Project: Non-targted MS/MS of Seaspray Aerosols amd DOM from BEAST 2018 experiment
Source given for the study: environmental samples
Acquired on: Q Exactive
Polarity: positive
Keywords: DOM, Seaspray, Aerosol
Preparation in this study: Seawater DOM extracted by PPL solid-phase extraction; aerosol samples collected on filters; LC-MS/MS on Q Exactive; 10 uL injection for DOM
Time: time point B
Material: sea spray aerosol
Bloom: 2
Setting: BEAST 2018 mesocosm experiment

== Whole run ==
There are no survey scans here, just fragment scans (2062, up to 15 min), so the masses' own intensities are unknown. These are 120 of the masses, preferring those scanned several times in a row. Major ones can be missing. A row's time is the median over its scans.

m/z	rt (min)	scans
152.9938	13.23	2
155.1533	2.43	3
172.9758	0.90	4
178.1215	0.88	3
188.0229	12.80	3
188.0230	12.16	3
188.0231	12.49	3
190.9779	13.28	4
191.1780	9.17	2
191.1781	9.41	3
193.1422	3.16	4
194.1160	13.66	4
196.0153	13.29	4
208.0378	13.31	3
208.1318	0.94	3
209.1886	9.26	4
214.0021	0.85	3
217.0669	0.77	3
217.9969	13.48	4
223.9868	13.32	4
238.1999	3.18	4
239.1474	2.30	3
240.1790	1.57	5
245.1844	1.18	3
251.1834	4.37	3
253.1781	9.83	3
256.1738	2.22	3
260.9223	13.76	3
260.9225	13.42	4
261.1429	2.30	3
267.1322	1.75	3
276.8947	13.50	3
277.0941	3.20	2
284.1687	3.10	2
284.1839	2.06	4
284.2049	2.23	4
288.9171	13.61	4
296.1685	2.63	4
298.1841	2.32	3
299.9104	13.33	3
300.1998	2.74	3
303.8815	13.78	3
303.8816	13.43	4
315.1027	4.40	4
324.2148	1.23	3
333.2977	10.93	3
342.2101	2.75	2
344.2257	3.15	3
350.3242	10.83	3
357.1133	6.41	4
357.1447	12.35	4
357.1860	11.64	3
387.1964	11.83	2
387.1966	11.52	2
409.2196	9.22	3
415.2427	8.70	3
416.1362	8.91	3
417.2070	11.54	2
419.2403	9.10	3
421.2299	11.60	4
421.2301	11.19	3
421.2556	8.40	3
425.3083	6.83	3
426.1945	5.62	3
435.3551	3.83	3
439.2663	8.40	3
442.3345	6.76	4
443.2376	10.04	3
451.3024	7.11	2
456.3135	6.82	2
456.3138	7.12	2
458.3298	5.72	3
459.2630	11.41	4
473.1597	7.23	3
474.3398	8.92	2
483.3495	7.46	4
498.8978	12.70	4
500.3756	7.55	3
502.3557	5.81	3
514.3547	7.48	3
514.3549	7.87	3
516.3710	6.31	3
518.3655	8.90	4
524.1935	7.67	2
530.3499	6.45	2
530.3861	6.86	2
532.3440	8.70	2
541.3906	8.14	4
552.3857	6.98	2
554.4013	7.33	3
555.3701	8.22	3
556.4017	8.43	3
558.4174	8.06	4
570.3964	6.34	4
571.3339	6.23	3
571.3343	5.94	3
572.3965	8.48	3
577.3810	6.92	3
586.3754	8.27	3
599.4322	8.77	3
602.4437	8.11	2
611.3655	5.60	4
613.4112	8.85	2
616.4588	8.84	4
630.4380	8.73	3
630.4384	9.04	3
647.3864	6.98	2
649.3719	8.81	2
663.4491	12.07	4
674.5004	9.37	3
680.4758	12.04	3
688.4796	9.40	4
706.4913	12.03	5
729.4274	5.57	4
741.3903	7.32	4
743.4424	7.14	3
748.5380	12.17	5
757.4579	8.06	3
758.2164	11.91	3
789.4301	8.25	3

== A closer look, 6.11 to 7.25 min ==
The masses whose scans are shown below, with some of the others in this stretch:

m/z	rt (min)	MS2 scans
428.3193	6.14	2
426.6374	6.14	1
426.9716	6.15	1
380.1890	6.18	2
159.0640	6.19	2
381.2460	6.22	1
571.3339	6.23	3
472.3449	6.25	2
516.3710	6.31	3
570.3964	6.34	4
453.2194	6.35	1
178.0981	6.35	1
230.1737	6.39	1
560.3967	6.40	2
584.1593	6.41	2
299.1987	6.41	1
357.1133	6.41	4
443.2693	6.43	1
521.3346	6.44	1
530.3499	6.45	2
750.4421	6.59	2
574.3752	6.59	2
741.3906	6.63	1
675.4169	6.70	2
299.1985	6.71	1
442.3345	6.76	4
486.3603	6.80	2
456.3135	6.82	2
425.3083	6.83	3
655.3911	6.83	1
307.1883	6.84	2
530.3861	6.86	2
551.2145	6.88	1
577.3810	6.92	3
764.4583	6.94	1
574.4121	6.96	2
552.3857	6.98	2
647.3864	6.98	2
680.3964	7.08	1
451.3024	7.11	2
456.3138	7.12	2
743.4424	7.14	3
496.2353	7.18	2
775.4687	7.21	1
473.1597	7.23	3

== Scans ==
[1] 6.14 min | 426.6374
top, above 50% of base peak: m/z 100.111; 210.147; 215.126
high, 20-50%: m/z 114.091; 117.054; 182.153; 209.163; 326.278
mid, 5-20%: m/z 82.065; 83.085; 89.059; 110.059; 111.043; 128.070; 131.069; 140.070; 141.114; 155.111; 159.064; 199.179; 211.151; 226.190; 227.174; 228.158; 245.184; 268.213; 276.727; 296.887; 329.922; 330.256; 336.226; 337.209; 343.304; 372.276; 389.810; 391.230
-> Small ions: 159.064 C7H11O4+, 140.070 C7H10NO2+, 131.069 C6H11O3+, 128.070 C6H10NO2+, 117.054 C5H9O3+, 114.091 C6H12NO+, 111.043 C6H7O2+, 110.059 C6H8NO+, 100.111 C6H14N+, 89.059 C4H9O2+, 83.085 C6H11+, 82.065 C5H8N+. Formula: undetermined. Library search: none.

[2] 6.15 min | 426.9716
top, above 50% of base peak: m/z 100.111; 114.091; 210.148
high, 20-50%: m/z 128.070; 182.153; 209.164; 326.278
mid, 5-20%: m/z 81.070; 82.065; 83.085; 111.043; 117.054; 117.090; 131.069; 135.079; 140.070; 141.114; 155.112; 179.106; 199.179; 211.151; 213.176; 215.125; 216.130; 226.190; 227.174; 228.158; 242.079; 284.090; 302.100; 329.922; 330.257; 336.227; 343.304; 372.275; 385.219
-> Small ions: 140.070 C7H10NO2+, 135.079 C9H11O+, 131.069 C6H11O3+, 128.070 C6H10NO2+, 117.090 C6H13O2+, 117.054 C5H9O3+, 114.091 C6H12NO+, 111.043 C6H7O2+, 100.111 C6H14N+, 83.085 C6H11+, 82.065 C5H8N+, 81.070 C6H9+. Formula: undetermined. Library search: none.

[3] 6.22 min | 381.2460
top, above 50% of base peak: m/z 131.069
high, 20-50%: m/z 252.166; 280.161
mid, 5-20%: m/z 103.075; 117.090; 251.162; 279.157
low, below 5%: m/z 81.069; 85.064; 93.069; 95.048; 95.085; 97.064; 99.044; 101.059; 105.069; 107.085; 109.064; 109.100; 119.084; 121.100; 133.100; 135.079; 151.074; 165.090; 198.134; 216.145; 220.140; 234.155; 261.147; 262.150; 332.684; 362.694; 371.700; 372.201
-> Tentative composition C18H37O8+. Another ion of the same compound would help confirm this. Confidence 0.69.
Peak formulas, by exact mass: m/z 85.064 C5H9O+ | m/z 103.075 C5H11O2+ | m/z 107.085 C8H11+ | m/z 117.090 C6H13O2+ | m/z 131.069 C6H11O3+ | m/z 251.162 C15H23O3+ | m/z 279.157 C16H23O4+

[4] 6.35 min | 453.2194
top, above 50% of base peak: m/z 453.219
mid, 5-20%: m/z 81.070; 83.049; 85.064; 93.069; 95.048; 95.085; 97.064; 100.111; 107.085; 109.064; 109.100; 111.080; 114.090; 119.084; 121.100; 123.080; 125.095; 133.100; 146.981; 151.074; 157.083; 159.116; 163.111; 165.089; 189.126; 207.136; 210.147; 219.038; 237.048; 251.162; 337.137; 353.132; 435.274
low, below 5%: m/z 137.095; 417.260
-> Ion C18H39NaO9P+, likely [M+Na]+ of C18H39O9P; structure open. Another ion of the same compound would help confirm this. Confidence 0.85.
Peak formulas, by exact mass: m/z 81.070 C6H9+ | m/z 83.049 C5H7O+ | m/z 85.064 C5H9O+ | m/z 93.069 C7H9+ | m/z 95.048 C6H7O+ | m/z 95.085 C7H11+ | m/z 97.064 C6H9O+ | m/z 107.085 C8H11+ | m/z 109.064 C7H9O+ | m/z 109.100 C8H13+ | m/z 111.080 C7H11O+ | m/z 119.084 C9H11+ | m/z 121.100 C9H13+ | m/z 123.080 C8H11O+ | m/z 125.095 C8H13O+ | m/z 133.100 C10H13+ | m/z 137.095 C9H13O+ | m/z 146.981 C2H5NaO4P+ | m/z 151.074 C9H11O2+ | m/z 157.083 C6H14NaO3+ | m/z 159.116 C12H15+ | m/z 163.111 C11H15O+ | m/z 165.089 C10H13O2+ | m/z 189.126 C13H17O+ | m/z 207.136 C13H19O2+ | m/z 219.038 C6H13NaO5P+ | m/z 237.048 C6H15NaO6P+ | m/z 251.162 C15H23O3+ | m/z 337.137 C12H27NaO7P+ | m/z 453.219 C18H39NaO9P+ (precursor)

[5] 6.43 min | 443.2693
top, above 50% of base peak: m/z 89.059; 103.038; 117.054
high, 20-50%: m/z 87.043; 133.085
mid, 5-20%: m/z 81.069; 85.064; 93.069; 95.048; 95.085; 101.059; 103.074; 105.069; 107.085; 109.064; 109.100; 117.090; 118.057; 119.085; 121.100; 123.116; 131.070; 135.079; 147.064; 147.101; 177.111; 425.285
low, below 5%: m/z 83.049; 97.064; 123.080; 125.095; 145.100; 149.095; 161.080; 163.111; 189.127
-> Small ions: 147.101 C7H15O3+, 147.064 C6H11O4+, 135.079 C9H11O+, 133.085 C6H13O3+, 131.070 C6H11O3+, 123.116 C9H15+, 121.100 C9H13+, 119.085 C9H11+, 117.090 C6H13O2+, 117.054 C5H9O3+, 109.100 C8H13+, 109.064 C7H9O+, 107.085 C8H11+, 105.069 C8H9+, 103.074 C5H11O2+, 103.038 C4H7O3+, 101.059 C5H9O2+, 95.085 C7H11+, 95.048 C6H7O+, 93.069 C7H9+, 89.059 C4H9O2+, 87.043 C4H7O2+, 85.064 C5H9O+, 81.069 C6H9+. Often a marker: 133.085 (polyethylene glycol unit), 89.059 (polyethylene glycol unit); isomers are possible. Formula: undetermined. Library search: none.

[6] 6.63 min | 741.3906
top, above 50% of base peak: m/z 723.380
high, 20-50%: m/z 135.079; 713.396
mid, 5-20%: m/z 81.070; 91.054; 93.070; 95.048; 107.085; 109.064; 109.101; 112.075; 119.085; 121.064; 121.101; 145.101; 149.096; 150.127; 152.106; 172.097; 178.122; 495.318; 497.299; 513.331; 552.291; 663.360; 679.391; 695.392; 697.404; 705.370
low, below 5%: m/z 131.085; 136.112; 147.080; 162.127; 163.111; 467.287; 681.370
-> Mass differences fit H2O to 723.380, CO to 713.396, 2 H2O to 705.370. Small ions: 152.106 C9H14NO+, 150.127 C10H16N+, 135.079 C9H11O+, 121.064 C8H9O+, 119.085 C9H11+, 109.101 C8H13+, 109.064 C7H9O+, 107.085 C8H11+, 95.048 C6H7O+, 93.070 C7H9+, 91.054 C7H7+. Formula: undetermined. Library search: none.

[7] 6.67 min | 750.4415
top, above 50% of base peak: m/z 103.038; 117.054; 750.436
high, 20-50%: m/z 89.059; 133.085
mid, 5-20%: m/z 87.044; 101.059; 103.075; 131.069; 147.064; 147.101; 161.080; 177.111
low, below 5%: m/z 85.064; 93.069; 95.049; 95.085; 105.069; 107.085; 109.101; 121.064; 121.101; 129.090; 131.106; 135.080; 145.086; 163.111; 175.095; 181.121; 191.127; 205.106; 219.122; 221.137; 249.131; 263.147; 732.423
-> Small ions: 161.080 C7H13O4+, 147.101 C7H15O3+, 147.064 C6H11O4+, 133.085 C6H13O3+, 131.069 C6H11O3+, 117.054 C5H9O3+, 103.075 C5H11O2+, 103.038 C4H7O3+, 101.059 C5H9O2+, 89.059 C4H9O2+, 87.044 C4H7O2+. Often a marker: 133.085 (polyethylene glycol unit), 89.059 (polyethylene glycol unit); isomers are possible. Tentative formulas, best first: C37H70NO10P2+, score 0.31. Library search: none.

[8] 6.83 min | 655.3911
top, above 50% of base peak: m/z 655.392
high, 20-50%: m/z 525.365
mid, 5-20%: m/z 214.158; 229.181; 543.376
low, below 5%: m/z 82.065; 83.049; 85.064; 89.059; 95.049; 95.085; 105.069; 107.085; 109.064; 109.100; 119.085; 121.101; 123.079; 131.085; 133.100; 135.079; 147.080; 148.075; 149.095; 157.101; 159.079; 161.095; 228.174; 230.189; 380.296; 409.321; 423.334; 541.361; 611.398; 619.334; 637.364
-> Small ions: 135.079 C9H11O+. Tentative formulas, best first: C37H55N2O8+, score 0.28. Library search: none.

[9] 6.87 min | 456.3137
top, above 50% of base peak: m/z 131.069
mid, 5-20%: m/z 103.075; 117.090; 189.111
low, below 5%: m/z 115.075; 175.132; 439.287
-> Ion C21H46NO9+, likely [M+NH4]+ of C21H42O9; structure open. Confidence 0.99.
Peak formulas, by exact mass: m/z 103.075 C5H11O2+ | m/z 117.090 C6H13O2+ | m/z 131.069 C6H11O3+ | m/z 175.132 C9H19O3+ | m/z 189.111 C9H17O4+
Candidates for C21H42O9 [M+NH4]+, with the chance of each: CC(O)COC(C)COC(C)COC(C)COC(C)COC(C)COC(C)C(=O)O (in silico) (0.19) | CC(O)COC(C)COC(C)COC(C)COC(C)COC(C)COCCC(=O)O (0.08) | none of these (0.73)

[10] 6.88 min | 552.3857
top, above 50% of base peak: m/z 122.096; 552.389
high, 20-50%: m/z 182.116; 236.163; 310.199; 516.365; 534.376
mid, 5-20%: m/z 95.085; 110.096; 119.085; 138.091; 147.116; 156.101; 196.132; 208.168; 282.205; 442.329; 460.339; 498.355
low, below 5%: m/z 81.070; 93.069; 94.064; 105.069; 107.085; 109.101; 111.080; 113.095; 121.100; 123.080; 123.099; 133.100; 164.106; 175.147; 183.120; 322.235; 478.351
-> Tentative composition C31H54NO7+. Confidence 0.79.
Peak formulas, by exact mass: m/z 81.070 C6H9+ | m/z 93.069 C7H9+ | m/z 94.064 C6H8N+ | m/z 95.085 C7H11+ | m/z 105.069 C8H9+ | m/z 107.085 C8H11+ | m/z 109.101 C8H13+ | m/z 110.096 C7H12N+ | m/z 111.080 C7H11O+ | m/z 113.095 C7H13O+ | m/z 119.085 C9H11+ | m/z 121.100 C9H13+ | m/z 122.096 C8H12N+ | m/z 123.080 C8H11O+ | m/z 133.100 C10H13+ | m/z 138.091 C8H12NO+ | m/z 147.116 C11H15+ | m/z 156.101 C8H14NO2+ | m/z 164.106 C10H14NO+ | m/z 175.147 C13H19+ | m/z 182.116 C10H16NO2+ | m/z 196.132 C11H18NO2+ | m/z 208.168 C13H22NO+ | m/z 236.163 C14H22NO2+ | m/z 282.205 C16H28NO3+ | m/z 310.199 C17H28NO4+ | m/z 322.235 C19H32NO3+ | m/z 442.329 C28H44NO3+ | m/z 460.339 C28H46NO4+ | m/z 478.351 C28H48NO5+ | m/z 498.355 C31H48NO4+ | m/z 516.365 C31H50NO5+ | m/z 534.376 C31H52NO6+ | m/z 552.389 C31H54NO7+ (precursor)

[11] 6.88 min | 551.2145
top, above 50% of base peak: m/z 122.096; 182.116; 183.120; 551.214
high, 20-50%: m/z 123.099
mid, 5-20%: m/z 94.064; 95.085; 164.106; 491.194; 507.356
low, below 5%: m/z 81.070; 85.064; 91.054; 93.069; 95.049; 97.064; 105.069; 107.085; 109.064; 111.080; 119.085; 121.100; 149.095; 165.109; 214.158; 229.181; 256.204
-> Small ions: 164.106 C10H14NO+, 122.096 C8H12N+, 95.085 C7H11+, 94.064 C6H8N+. Formula: undetermined. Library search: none.

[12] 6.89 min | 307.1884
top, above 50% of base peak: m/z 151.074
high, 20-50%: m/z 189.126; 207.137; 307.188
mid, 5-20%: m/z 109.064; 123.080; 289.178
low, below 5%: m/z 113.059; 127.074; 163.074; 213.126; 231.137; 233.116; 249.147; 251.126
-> Ion formula C18H27O4+; adduct and structure open. Confidence 0.97.
Peak formulas, by exact mass: m/z 109.064 C7H9O+ | m/z 123.080 C8H11O+ | m/z 151.074 C9H11O2+ | m/z 189.126 C13H17O+ | m/z 207.137 C13H19O2+ | m/z 249.147 C15H21O3+ | m/z 289.178 C18H25O3+ | m/z 307.188 C18H27O4+ (precursor)

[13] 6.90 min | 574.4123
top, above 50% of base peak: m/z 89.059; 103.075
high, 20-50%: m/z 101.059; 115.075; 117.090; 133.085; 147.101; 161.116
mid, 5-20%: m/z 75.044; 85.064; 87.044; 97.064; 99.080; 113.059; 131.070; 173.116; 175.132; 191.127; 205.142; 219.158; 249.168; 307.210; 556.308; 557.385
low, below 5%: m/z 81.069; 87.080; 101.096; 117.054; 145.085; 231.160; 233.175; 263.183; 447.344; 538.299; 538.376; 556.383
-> Ion C27H60NO11+, likely [M+NH4]+ of C27H56O11; structure open. Confidence 0.97.
Peak formulas, by exact mass: m/z 75.044 C3H7O2+ | m/z 85.064 C5H9O+ | m/z 87.044 C4H7O2+ | m/z 89.059 C4H9O2+ | m/z 97.064 C6H9O+ | m/z 99.080 C6H11O+ | m/z 101.059 C5H9O2+ | m/z 101.096 C6H13O+ | m/z 103.075 C5H11O2+ | m/z 113.059 C6H9O2+ | m/z 115.075 C6H11O2+ | m/z 117.054 C5H9O3+ | m/z 117.090 C6H13O2+ | m/z 131.070 C6H11O3+ | m/z 133.085 C6H13O3+ | m/z 147.101 C7H15O3+ | m/z 161.116 C8H17O3+ | m/z 173.116 C9H17O3+ | m/z 175.132 C9H19O3+ | m/z 191.127 C9H19O4+ | m/z 205.142 C10H21O4+ | m/z 219.158 C11H23O4+ | m/z 249.168 C12H25O5+ | m/z 263.183 C13H27O5+ | m/z 557.385 C27H57O11+

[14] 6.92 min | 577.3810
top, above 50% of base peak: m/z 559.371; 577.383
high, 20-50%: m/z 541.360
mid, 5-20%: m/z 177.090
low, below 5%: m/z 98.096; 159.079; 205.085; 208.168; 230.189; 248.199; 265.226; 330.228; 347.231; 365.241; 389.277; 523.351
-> Ion C32H53N2O7+, likely [M+H]+ of C32H52N2O7; structure open. Confidence 0.82.
Peak formulas, by exact mass: m/z 98.096 C6H12N+ | m/z 177.090 C11H13O2+ | m/z 230.189 C16H24N+ | m/z 248.199 C16H26NO+ | m/z 365.241 C20H33N2O4+ | m/z 541.360 C32H49N2O5+ | m/z 559.371 C32H51N2O6+ | m/z 577.383 C32H53N2O7+ (precursor)

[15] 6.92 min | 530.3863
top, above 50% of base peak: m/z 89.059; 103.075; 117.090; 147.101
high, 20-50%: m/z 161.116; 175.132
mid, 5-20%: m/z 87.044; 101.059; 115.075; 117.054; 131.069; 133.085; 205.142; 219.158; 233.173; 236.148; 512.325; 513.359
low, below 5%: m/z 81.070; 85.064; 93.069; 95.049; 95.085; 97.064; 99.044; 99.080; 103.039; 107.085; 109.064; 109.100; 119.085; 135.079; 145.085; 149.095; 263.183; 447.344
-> Ion C25H56NO10+, likely [M+NH4]+ of C25H52O10; structure open. Confidence 0.96.
Peak formulas, by exact mass: m/z 87.044 C4H7O2+ | m/z 89.059 C4H9O2+ | m/z 99.080 C6H11O+ | m/z 101.059 C5H9O2+ | m/z 103.039 C4H7O3+ | m/z 103.075 C5H11O2+ | m/z 107.085 C8H11+ | m/z 115.075 C6H11O2+ | m/z 117.054 C5H9O3+ | m/z 117.090 C6H13O2+ | m/z 131.069 C6H11O3+ | m/z 133.085 C6H13O3+ | m/z 147.101 C7H15O3+ | m/z 161.116 C8H17O3+ | m/z 175.132 C9H19O3+ | m/z 205.142 C10H21O4+ | m/z 219.158 C11H23O4+ | m/z 233.173 C12H25O4+ | m/z 236.148 C10H22NO5+ | m/z 513.359 C25H53O10+

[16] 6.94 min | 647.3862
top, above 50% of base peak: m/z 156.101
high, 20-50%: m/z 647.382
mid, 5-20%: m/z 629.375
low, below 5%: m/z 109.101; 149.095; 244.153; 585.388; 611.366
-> Mass differences fit H2O to 629.375. Tentative formulas, best first: C35H55N2O9+, score 0.62. The first would be C35H54N2O9 as [M+H]+. Assuming C35H55N2O9+: fragment formulas: 629.375 C35H53N2O8+, 156.101 C8H14NO2+. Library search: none.

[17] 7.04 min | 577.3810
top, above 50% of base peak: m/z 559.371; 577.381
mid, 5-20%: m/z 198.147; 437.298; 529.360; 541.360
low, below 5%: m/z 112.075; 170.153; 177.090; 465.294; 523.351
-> Tentative composition C32H53N2O7+. Confidence 0.55.
Peak formulas, by exact mass: m/z 170.153 C10H20NO+ | m/z 198.147 C11H20NO2+ | m/z 437.298 C24H41N2O5+ | m/z 529.360 C31H49N2O5+ | m/z 541.360 C32H49N2O5+ | m/z 559.371 C32H51N2O6+ | m/z 577.381 C32H53N2O7+ (precursor)

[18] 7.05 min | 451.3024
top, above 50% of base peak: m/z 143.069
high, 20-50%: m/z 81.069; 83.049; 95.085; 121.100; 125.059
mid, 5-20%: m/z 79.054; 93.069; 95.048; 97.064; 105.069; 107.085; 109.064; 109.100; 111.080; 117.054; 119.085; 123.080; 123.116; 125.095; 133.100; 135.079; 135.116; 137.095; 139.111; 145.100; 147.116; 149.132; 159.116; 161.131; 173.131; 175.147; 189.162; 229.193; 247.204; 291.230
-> Ion formula C26H43O6+; adduct and structure open. Confidence 0.97.
Peak formulas, by exact mass: m/z 79.054 C6H7+ | m/z 81.069 C6H9+ | m/z 83.049 C5H7O+ | m/z 93.069 C7H9+ | m/z 95.048 C6H7O+ | m/z 95.085 C7H11+ | m/z 97.064 C6H9O+ | m/z 105.069 C8H9+ | m/z 107.085 C8H11+ | m/z 109.064 C7H9O+ | m/z 109.100 C8H13+ | m/z 111.080 C7H11O+ | m/z 117.054 C5H9O3+ | m/z 119.085 C9H11+ | m/z 121.100 C9H13+ | m/z 123.080 C8H11O+ | m/z 123.116 C9H15+ | m/z 125.059 C7H9O2+ | m/z 125.095 C8H13O+ | m/z 133.100 C10H13+ | m/z 135.079 C9H11O+ | m/z 135.116 C10H15+ | m/z 137.095 C9H13O+ | m/z 139.111 C9H15O+ | m/z 143.069 C7H11O3+ | m/z 145.100 C11H13+ | m/z 147.116 C11H15+ | m/z 149.132 C11H17+ | m/z 159.116 C12H15+ | m/z 161.131 C12H17+ | m/z 173.131 C13H17+ | m/z 175.147 C13H19+ | m/z 189.162 C14H21+ | m/z 229.193 C17H25+ | m/z 247.204 C17H27O+ | m/z 291.230 C19H31O2+

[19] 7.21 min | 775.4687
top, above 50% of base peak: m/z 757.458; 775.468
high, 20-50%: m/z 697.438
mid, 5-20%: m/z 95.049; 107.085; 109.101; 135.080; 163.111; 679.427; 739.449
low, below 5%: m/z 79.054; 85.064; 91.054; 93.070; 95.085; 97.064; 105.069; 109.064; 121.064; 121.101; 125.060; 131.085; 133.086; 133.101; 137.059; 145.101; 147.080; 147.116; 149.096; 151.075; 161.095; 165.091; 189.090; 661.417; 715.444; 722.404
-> Mass differences fit H2O to 757.458, 2 H2O to 739.449. Small ions: 149.096 C10H13O+, 147.116 C11H15+, 109.101 C8H13+, 109.064 C7H9O+, 107.085 C8H11+, 105.069 C8H9+, 95.085 C7H11+, 95.049 C6H7O+, 93.070 C7H9+, 85.064 C5H9O+. Formula: undetermined. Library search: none.

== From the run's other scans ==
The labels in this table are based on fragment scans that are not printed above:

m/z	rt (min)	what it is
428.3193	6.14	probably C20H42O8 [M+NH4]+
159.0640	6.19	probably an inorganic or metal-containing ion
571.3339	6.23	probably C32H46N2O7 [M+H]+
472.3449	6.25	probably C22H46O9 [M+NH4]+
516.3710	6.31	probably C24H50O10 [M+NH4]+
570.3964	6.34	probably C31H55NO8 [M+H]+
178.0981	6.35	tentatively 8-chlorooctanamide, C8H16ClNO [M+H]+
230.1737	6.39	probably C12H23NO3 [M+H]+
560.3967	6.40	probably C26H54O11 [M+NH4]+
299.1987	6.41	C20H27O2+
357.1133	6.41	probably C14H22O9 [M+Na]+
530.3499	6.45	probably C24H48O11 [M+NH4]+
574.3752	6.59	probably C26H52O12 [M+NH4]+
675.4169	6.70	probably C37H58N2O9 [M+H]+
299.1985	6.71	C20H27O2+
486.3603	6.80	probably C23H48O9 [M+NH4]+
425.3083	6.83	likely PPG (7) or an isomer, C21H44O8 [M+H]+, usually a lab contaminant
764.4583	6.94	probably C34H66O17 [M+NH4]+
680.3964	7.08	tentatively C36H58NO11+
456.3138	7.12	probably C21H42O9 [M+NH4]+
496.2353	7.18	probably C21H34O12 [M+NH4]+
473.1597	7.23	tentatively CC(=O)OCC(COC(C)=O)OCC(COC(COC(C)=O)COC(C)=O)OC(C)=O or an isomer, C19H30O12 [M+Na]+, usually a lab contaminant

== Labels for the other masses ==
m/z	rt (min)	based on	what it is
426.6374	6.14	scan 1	unassigned
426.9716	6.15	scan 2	unassigned
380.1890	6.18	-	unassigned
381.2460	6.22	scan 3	tentatively C18H37O8+
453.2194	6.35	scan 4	probably C18H39O9P [M+Na]+
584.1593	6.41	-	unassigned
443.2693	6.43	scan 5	unassigned
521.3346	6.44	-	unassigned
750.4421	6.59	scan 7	unassigned
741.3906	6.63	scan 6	unassigned
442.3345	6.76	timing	probably [M+NH4]+ of the molecule that gives 425.3083 (likely PPG (7) or an isomer), usually a lab contaminant
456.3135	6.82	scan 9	probably C21H42O9 [M+NH4]+
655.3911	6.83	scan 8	unassigned
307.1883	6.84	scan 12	C18H27O4+
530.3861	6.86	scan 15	probably C25H52O10 [M+NH4]+
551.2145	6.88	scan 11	unassigned
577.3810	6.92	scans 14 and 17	probably C32H52N2O7 [M+H]+
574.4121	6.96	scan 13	probably C27H56O11 [M+NH4]+
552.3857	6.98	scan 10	tentatively C31H54NO7+
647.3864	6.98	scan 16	unassigned
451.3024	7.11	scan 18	C26H43O6+
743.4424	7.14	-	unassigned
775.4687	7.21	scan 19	unassigned

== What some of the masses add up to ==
- At 6.83 min, 2 masses probably come from one molecule, likely PPG (7) or an isomer (C21H44O8), usually a lab contaminant: 425.3083 [M+H]+ and 442.3345 [M+NH4]+.